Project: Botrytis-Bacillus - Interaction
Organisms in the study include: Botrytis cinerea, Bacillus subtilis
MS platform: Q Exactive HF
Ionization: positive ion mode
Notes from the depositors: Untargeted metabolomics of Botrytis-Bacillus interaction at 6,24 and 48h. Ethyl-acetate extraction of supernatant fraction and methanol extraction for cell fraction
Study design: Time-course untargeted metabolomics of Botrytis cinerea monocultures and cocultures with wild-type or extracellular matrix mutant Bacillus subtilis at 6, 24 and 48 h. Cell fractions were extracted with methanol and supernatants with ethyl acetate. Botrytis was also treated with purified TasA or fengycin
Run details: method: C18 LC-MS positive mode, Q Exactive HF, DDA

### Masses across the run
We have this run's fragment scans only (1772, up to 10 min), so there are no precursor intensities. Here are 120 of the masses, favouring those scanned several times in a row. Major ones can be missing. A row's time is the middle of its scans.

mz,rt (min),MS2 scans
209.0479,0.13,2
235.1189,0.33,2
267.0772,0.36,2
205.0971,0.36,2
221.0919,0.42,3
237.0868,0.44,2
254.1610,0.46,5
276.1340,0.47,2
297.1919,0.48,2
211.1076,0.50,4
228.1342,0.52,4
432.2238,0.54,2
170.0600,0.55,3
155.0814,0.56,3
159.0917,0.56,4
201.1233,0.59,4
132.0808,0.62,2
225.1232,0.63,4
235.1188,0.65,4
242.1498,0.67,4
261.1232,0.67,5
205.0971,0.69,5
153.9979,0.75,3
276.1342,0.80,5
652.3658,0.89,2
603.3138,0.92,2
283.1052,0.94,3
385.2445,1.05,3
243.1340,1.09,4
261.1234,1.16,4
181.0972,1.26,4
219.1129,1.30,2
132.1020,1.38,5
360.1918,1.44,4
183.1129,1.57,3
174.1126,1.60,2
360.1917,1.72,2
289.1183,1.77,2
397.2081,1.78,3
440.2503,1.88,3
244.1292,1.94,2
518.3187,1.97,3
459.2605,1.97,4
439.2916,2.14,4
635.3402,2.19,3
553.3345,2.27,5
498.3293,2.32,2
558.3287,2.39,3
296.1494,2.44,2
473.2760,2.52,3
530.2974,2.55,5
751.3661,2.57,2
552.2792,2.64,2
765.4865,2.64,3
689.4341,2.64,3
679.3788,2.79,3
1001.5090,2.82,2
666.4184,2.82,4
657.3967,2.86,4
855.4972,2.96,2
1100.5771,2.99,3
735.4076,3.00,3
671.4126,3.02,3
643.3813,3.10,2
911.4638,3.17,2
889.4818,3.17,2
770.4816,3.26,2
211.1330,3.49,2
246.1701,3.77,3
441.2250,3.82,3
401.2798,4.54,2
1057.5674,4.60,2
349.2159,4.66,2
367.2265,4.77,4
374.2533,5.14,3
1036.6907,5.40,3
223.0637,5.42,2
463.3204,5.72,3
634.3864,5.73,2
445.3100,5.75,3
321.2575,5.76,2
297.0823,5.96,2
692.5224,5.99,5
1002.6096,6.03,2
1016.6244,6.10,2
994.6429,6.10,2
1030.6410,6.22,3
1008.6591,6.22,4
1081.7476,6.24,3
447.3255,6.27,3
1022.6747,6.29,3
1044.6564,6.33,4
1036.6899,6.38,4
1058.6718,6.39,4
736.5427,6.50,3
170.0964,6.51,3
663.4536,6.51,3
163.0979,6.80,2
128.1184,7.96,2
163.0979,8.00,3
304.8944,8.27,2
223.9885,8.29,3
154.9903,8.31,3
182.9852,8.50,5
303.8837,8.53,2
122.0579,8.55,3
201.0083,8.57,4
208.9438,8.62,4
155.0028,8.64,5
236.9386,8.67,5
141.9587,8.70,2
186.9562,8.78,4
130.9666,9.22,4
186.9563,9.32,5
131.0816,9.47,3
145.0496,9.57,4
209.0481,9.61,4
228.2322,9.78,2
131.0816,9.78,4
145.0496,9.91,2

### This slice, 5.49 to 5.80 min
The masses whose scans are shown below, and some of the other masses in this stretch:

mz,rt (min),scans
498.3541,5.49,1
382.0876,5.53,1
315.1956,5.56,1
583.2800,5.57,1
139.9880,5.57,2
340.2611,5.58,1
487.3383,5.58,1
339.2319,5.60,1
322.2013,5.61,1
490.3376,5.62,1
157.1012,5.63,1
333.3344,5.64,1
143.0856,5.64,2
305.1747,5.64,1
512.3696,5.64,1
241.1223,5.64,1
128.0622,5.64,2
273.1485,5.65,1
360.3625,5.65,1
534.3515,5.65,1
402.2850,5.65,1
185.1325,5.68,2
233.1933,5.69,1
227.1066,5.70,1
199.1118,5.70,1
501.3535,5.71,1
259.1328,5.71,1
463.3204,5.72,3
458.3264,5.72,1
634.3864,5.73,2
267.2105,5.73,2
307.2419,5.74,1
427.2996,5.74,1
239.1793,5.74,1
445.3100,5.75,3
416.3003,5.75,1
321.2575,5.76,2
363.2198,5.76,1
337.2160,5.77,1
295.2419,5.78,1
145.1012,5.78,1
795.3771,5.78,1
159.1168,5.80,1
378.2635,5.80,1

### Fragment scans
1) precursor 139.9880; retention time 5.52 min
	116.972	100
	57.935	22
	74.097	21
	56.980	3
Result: Reads as inorganic or metal-containing ion.

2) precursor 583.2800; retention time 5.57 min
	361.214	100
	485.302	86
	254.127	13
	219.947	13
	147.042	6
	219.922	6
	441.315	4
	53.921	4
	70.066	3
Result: Ion formula probably C31H45NaO7P+.
Peak formulas, by exact mass: 485.302 C31H42NaO3+ loss of H3PO4 | 147.042 C7H8NaO2+

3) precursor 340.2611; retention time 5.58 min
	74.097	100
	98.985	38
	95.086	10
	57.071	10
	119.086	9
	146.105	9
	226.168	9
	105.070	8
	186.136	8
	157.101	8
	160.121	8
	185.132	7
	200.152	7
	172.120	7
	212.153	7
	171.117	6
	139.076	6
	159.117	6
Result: Small ions: 159.117 C12H15+, 139.076 C8H11O2+, 119.086 C9H11+, 105.070 C8H9+, 95.086 C7H11+, 74.097 C4H12N+.

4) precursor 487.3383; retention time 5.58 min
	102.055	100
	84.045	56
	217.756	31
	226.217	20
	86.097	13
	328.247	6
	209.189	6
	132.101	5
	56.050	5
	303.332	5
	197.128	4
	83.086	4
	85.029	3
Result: C25H47N2O7+; most likely C25H46N2O7 as [M+H]+. No structure assigned. Likely class: Carboxylic acids and derivatives.
Peak formulas, by exact mass: 226.217 C14H28NO+ | 132.101 C6H14NO2+ | 102.055 C4H8NO2+ | 86.097 C5H12N+ | 84.045 C4H6NO+ | 56.050 C3H6N+
Ranked candidates for C25H46N2O7 [M+H]+: Gageotetrin A, CCC(C)CCCCCCCC(O)CC(=O)NC(CCC(=O)O)C(=O)NC(CC(C)C)C(=O)O: 13% | CCCCCCCCCCCC(O)CC(=O)NC(CCC(=O)O)C(=O)NC(CC(C)C)C(=O)O (in silico): 6% | CCCCCCCCCCCC(O)CC(=O)NC(CCC(=O)O)C(=O)NC(C(=O)O)C(C)CC (in silico): 3% | none of these: 78%

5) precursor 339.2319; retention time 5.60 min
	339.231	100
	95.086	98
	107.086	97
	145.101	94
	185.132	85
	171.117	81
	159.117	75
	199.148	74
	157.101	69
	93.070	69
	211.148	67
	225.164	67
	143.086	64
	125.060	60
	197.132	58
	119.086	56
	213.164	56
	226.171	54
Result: Ion formula C23H31O2+; adduct and structure open.
Peak formulas, by exact mass: 339.231 precursor | 226.171 C17H22+• | 225.164 C17H21+ | 213.164 C16H21+ | 211.148 C16H19+ | 199.148 C15H19+ | 197.132 C15H17+ | 185.132 C14H17+ | 171.117 C13H15+ | 159.117 C12H15+ | 157.101 C12H13+ | 145.101 C11H13+ | 143.086 C11H11+ | 125.060 C7H9O2+ | 119.086 C9H11+ | 107.086 C8H11+ | 95.086 C7H11+ | 93.070 C7H9+

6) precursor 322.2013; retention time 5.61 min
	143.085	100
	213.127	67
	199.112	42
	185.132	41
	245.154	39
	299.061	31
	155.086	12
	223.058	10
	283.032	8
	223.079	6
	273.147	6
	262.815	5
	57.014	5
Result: C18H28NO4+; most likely C18H24O4 as [M+NH4]+. No structure assigned.
Peak formulas, by exact mass: 245.154 C16H21O2+ loss of C2H7NO2 | 213.127 C15H17O+ | 185.132 C14H17+ | 155.086 C12H11+ | 143.085 C11H11+

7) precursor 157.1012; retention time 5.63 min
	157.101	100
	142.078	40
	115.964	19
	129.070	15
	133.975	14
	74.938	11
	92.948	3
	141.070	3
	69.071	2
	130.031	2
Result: Ion formula probably C12H13+.
Peak formulas, by exact mass: 157.101 precursor | 142.078 C11H10+• | 141.070 C11H9+ loss of CH4 | 129.070 C10H9+ loss of C2H4 | 69.071 C5H9+ loss of C7H4

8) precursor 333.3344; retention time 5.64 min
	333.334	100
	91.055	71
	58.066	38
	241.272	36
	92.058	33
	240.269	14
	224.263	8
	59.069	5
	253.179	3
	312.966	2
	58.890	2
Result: Likely Benzyl-dimethyl-tetradecylammonium, CCCCCCCCCCCCCC[N+](C)(C)Cc1ccccc1 or a close isomer (C23H42N, [M]+). Likely class: Benzene and substituted derivatives. The selected precursor is its M+1 isotope peak.

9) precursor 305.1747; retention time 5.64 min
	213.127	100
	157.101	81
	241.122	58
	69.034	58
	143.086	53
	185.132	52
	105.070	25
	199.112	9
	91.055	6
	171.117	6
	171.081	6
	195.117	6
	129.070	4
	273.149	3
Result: Ion formula C18H25O4+; adduct and structure open.
Peak formulas, by exact mass: 241.122 C16H17O2+ | 213.127 C15H17O+ loss of C3H8O3 | 199.112 C14H15O+ | 195.117 C15H15+ | 185.132 C14H17+ | 171.117 C13H15+ | 171.081 C12H11O+ | 157.101 C12H13+ | 143.086 C11H11+ | 129.070 C10H9+ | 105.070 C8H9+ | 91.055 C7H7+ | 69.034 C4H5O+

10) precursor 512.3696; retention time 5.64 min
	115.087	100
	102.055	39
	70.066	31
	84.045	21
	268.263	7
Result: Ion formula C27H50N3O6+; adduct and structure open. Likely class: Carboxylic acids and derivatives.
Peak formulas, by exact mass: 268.263 C17H34NO+ | 115.087 C5H11N2O+ | 102.055 C4H8NO2+ | 84.045 C4H6NO+ | 70.066 C4H8N+

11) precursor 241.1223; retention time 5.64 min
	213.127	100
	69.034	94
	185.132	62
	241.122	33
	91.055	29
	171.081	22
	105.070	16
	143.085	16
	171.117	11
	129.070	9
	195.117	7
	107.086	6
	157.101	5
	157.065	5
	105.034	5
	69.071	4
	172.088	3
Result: Ion formula C16H17O2+; adduct and structure open.
Peak formulas, by exact mass: 241.122 precursor | 213.127 C15H17O+ loss of CO | 195.117 C15H15+ loss of CH2O2 | 185.132 C14H17+ loss of C2O2 | 171.117 C13H15+ loss of C3H2O2 | 171.081 C12H11O+ loss of C4H6O | 157.101 C12H13+ loss of C4H4O2 | 157.065 C11H9O+ loss of C5H8O | 143.085 C11H11+ loss of C5H6O2 | 129.070 C10H9+ | 107.086 C8H11+ | 105.070 C8H9+ | 105.034 C7H5O+ | 91.055 C7H7+ | 69.034 C4H5O+

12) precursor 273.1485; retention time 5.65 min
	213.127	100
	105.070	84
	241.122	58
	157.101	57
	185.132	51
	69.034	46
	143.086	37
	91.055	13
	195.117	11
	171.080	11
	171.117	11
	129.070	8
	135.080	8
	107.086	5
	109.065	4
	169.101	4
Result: Ion formula C17H21O3+; adduct and structure open.
Peak formulas, by exact mass: 241.122 C16H17O2+ loss of CH4O | 213.127 C15H17O+ loss of C2H4O2 | 195.117 C15H15+ loss of C2H6O3 | 185.132 C14H17+ loss of C3H4O3 | 171.117 C13H15+ | 171.080 C12H11O+ | 157.101 C12H13+ | 143.086 C11H11+ | 135.080 C9H11O+ | 129.070 C10H9+ | 109.065 C7H9O+ | 107.086 C8H11+ | 105.070 C8H9+ | 91.055 C7H7+ | 69.034 C4H5O+

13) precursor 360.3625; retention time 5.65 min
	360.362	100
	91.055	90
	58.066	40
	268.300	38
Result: Cetalkonium, CCCCCCCCCCCCCCCC[N+](C)(C)Cc1ccccc1 or a close isomer (C25H46N, [M]+). Likely class: Benzene and substituted derivatives.
Peak formulas, by exact mass: 360.362 precursor | 268.300 C18H38N+ loss of C7H8 | 91.055 C7H7+ | 58.066 C3H8N+

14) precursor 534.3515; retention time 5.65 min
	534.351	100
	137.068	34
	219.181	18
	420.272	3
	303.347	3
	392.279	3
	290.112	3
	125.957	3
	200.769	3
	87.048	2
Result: C27H49N3NaO6+; most likely C27H49N3O6 as [M+Na]+. No structure assigned. Likely class: Carboxylic acids and derivatives. This ion alone may not settle the call.
Peak formulas, by exact mass: 534.351 precursor | 420.272 C22H39NNaO5+ | 392.279 C23H38NO4+ | 290.112 C12H17N3NaO4+ | 137.068 C5H10N2NaO+

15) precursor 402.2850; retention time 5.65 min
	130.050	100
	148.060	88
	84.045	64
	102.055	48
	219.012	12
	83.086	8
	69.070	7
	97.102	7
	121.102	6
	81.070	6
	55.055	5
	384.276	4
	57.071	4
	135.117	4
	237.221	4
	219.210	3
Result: C21H40NO6+; most likely C21H39NO6 as [M+H]+. No structure assigned. Likely class: Carboxylic acids and derivatives.
Peak formulas, by exact mass: 384.276 C21H38NO5+ loss of H2O | 148.060 C5H10NO4+ | 130.050 C5H8NO3+ | 121.102 C9H13+ | 102.055 C4H8NO2+ | 97.102 C7H13+ | 84.045 C4H6NO+ | 83.086 C6H11+ | 81.070 C6H9+ | 69.070 C5H9+ | 55.055 C4H7+
Ranked candidates for C21H39NO6 [M+H]+: 3-hydroxyhexadecanoyl glutamic acid, CCCCCCCCCCCCCC(O)CC(=O)NC(CCC(=O)O)C(=O)O (in silico): 11% | 2-(16-hydroxyhexadecanoylamino)pentanedioic acid, O=C(O)CCC(NC(=O)CCCCCCCCCCCCCCCO)C(=O)O: 9% | none of these: 80%

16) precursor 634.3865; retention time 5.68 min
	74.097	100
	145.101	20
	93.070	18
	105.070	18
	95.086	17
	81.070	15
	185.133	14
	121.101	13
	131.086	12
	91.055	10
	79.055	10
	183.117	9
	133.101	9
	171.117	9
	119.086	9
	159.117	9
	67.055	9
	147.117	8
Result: Formula candidates: C35H57NO7P+ 0.55. The first would be C35H56NO7P as [M+H]+. Under C35H57NO7P+: peaks explained: 185.133 C14H17+, 183.117 C14H15+, 171.117 C13H15+, 159.117 C12H15+, 147.117 C11H15+, 145.101 C11H13+, 133.101 C10H13+, 131.086 C10H11+, 121.101 C9H13+, 119.086 C9H11+, 105.070 C8H9+, 95.086 C7H11+, 93.070 C7H9+, 91.055 C7H7+, 81.070 C6H9+, 79.055 C6H7+, 74.097 C4H12N+, 67.055 C5H7+.

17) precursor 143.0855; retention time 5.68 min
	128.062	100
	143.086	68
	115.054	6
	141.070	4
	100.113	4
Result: Ion formula C11H11+; adduct and structure open.
Peak formulas, by exact mass: 143.086 precursor | 128.062 C10H8+• | 115.054 C9H7+ loss of C2H4

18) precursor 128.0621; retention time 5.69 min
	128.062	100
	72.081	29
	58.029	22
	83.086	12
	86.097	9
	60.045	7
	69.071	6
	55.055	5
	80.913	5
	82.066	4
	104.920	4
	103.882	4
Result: Unassigned.

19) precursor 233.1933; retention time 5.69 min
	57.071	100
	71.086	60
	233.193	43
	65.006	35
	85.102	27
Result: C13H29OS+; most likely C13H28OS as [M+H]+. No structure assigned.
Peak formulas, by exact mass: 233.193 precursor | 85.102 C6H13+ | 71.086 C5H11+ | 65.006 CH5OS+ | 57.071 C4H9+
Ranked candidates for C13H28OS [M+H]+: 1-methylsulfinyldodecane, CCCCCCCCCCCCS(C)=O: 47% | none of these: 53%

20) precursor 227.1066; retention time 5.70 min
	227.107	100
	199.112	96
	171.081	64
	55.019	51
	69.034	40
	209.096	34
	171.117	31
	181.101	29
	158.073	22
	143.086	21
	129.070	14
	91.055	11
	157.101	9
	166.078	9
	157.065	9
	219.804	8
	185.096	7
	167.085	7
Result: Ion formula C15H15O2+; adduct and structure open.
Peak formulas, by exact mass: 227.107 precursor | 209.096 C15H13O+ loss of H2O | 199.112 C14H15O+ loss of CO | 185.096 C13H13O+ loss of C2H2O | 181.101 C14H13+ loss of CH2O2 | 171.117 C13H15+ loss of C2O2 | 171.081 C12H11O+ loss of C3H4O | 167.085 C13H11+ loss of C2H4O2 | 158.073 C11H10O+• | 157.101 C12H13+ loss of C3H2O2 | 157.065 C11H9O+ loss of C4H6O | 143.086 C11H11+ loss of C4H4O2 | 129.070 C10H9+ loss of C5H6O2 | 91.055 C7H7+ | 69.034 C4H5O+ | 55.019 C3H3O+

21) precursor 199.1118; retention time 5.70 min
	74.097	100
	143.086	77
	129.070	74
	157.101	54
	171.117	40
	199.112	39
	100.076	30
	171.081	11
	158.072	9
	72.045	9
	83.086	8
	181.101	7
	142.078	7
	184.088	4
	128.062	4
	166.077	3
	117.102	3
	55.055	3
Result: Ion formula C14H15O+; adduct and structure open.
Peak formulas, by exact mass: 199.112 precursor | 181.101 C14H13+ loss of H2O | 171.117 C13H15+ loss of CO | 171.081 C12H11O+ loss of C2H4 | 157.101 C12H13+ loss of C2H2O | 143.086 C11H11+ loss of C3H4O | 129.070 C10H9+ loss of C4H6O | 83.086 C6H11+

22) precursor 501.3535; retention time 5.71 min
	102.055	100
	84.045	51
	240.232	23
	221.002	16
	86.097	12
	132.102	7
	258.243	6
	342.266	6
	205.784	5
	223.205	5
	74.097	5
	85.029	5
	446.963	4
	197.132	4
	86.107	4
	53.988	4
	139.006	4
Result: C26H49N2O7+; most likely C26H48N2O7 as [M+H]+. No structure assigned. Likely class: Carboxylic acids and derivatives.
Peak formulas, by exact mass: 258.243 C15H32NO2+ | 240.232 C15H30NO+ | 223.205 C15H27O+ | 197.132 C15H17+ | 132.102 C6H14NO2+ | 102.055 C4H8NO2+ | 86.097 C5H12N+ | 85.029 C4H5O2+ | 84.045 C4H6NO+ | 74.097 C4H12N+

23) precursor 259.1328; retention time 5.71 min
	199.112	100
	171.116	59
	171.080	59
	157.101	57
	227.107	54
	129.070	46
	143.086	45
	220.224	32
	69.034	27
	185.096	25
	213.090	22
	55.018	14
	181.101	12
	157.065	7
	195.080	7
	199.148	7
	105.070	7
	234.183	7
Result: Ion formula C16H19O3+; adduct and structure open.
Peak formulas, by exact mass: 227.107 C15H15O2+ loss of CH4O | 199.112 C14H15O+ loss of C2H4O2 | 195.080 C14H11O+ | 185.096 C13H13O+ loss of C3H6O2 | 181.101 C14H13+ loss of C2H6O3 | 171.116 C13H15+ loss of C3H4O3 | 171.080 C12H11O+ loss of C4H8O2 | 157.101 C12H13+ | 157.065 C11H9O+ | 143.086 C11H11+ | 129.070 C10H9+ | 105.070 C8H9+ | 69.034 C4H5O+ | 55.018 C3H3O+

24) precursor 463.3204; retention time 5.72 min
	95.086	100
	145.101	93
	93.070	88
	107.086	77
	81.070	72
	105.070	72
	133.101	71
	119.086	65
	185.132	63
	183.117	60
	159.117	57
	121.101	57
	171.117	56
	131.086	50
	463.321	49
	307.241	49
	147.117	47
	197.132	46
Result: Ion formula probably C31H43O3+.
Peak formulas, by exact mass: 463.321 precursor | 307.241 C23H31+ | 197.132 C15H17+ | 185.132 C14H17+ | 183.117 C14H15+ | 171.117 C13H15+ | 159.117 C12H15+ | 147.117 C11H15+ | 145.101 C11H13+ | 133.101 C10H13+ | 131.086 C10H11+ | 121.101 C9H13+ | 119.086 C9H11+ | 107.086 C8H11+ | 105.070 C8H9+ | 95.086 C7H11+ | 93.070 C7H9+ | 81.070 C6H9+

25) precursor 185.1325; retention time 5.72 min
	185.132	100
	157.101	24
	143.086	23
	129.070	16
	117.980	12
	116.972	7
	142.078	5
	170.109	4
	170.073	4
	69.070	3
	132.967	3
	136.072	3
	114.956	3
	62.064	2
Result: Ion formula probably C14H17+.
Peak formulas, by exact mass: 185.132 precursor | 170.109 C13H14+• | 157.101 C12H13+ loss of C2H4 | 143.086 C11H11+ loss of C3H6 | 142.078 C11H10+• | 129.070 C10H9+ loss of C4H8 | 69.070 C5H9+

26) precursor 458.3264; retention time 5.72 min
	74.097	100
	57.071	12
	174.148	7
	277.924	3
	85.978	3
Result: Ion formula probably C28H44NO4+.
Peak formulas, by exact mass: 174.148 C9H20NO2+ | 74.097 C4H12N+ | 57.071 C4H9+

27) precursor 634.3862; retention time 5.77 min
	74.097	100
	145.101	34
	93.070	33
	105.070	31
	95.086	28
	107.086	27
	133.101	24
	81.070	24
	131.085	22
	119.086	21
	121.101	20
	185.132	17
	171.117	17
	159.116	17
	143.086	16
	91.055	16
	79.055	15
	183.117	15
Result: Formula candidates: C35H57NO7P+ 0.63. The first would be C35H56NO7P as [M+H]+. Under C35H57NO7P+: peaks explained: 185.132 C14H17+, 183.117 C14H15+, 171.117 C13H15+, 159.116 C12H15+, 145.101 C11H13+, 143.086 C11H11+, 133.101 C10H13+, 131.085 C10H11+, 121.101 C9H13+, 119.086 C9H11+, 107.086 C8H11+, 105.070 C8H9+, 95.086 C7H11+, 93.070 C7H9+, 91.055 C7H7+, 81.070 C6H9+, 79.055 C6H7+, 74.097 C4H12N+.

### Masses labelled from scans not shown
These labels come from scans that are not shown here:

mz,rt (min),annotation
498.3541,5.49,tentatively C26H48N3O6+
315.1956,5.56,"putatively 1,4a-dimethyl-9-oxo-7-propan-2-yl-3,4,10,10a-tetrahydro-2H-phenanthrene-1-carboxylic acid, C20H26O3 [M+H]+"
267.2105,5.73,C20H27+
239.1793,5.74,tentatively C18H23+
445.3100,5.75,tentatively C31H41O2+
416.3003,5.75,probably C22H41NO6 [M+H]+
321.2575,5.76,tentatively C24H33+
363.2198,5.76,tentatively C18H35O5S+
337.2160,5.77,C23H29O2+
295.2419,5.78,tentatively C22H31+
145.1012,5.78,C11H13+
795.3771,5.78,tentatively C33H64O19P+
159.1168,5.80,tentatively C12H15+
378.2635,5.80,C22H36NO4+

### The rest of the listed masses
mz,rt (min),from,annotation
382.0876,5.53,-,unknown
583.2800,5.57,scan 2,tentatively C31H45NaO7P+
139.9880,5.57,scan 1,probably an inorganic or metal-containing ion
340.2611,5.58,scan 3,unknown
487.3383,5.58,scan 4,probably C25H46N2O7 [M+H]+
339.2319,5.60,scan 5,C23H31O2+
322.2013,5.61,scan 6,probably C18H24O4 [M+NH4]+
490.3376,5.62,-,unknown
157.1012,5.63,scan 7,tentatively C12H13+
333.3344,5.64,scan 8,perhaps an isotope peak of C23H42N+
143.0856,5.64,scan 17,C11H11+
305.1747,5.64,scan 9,C18H25O4+
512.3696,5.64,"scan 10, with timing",probably [M+H]+ of the molecule that gives 534.3515 (C27H49N3O6)
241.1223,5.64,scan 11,C16H17O2+
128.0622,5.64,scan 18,unknown
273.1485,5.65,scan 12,C17H21O3+
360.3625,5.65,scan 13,"Cetalkonium or an isomer, C25H46N [M]+, usually a lab contaminant"
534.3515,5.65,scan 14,probably C27H49N3O6 [M+Na]+
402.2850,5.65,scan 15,probably C21H39NO6 [M+H]+
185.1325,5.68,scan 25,tentatively C14H17+
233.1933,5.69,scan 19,probably C13H28OS [M+H]+
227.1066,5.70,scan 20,C15H15O2+
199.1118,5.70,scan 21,C14H15O+
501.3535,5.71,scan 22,probably C26H48N2O7 [M+H]+
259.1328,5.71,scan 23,C16H19O3+
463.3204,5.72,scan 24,tentatively C31H43O3+
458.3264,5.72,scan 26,tentatively C28H44NO4+
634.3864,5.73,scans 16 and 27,unknown
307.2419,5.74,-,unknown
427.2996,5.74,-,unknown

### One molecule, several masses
- At 5.65 min, 2 masses probably come from one molecule, C27H49N3O6: 534.3515 [M+Na]+ and 512.3696 [M+H]+.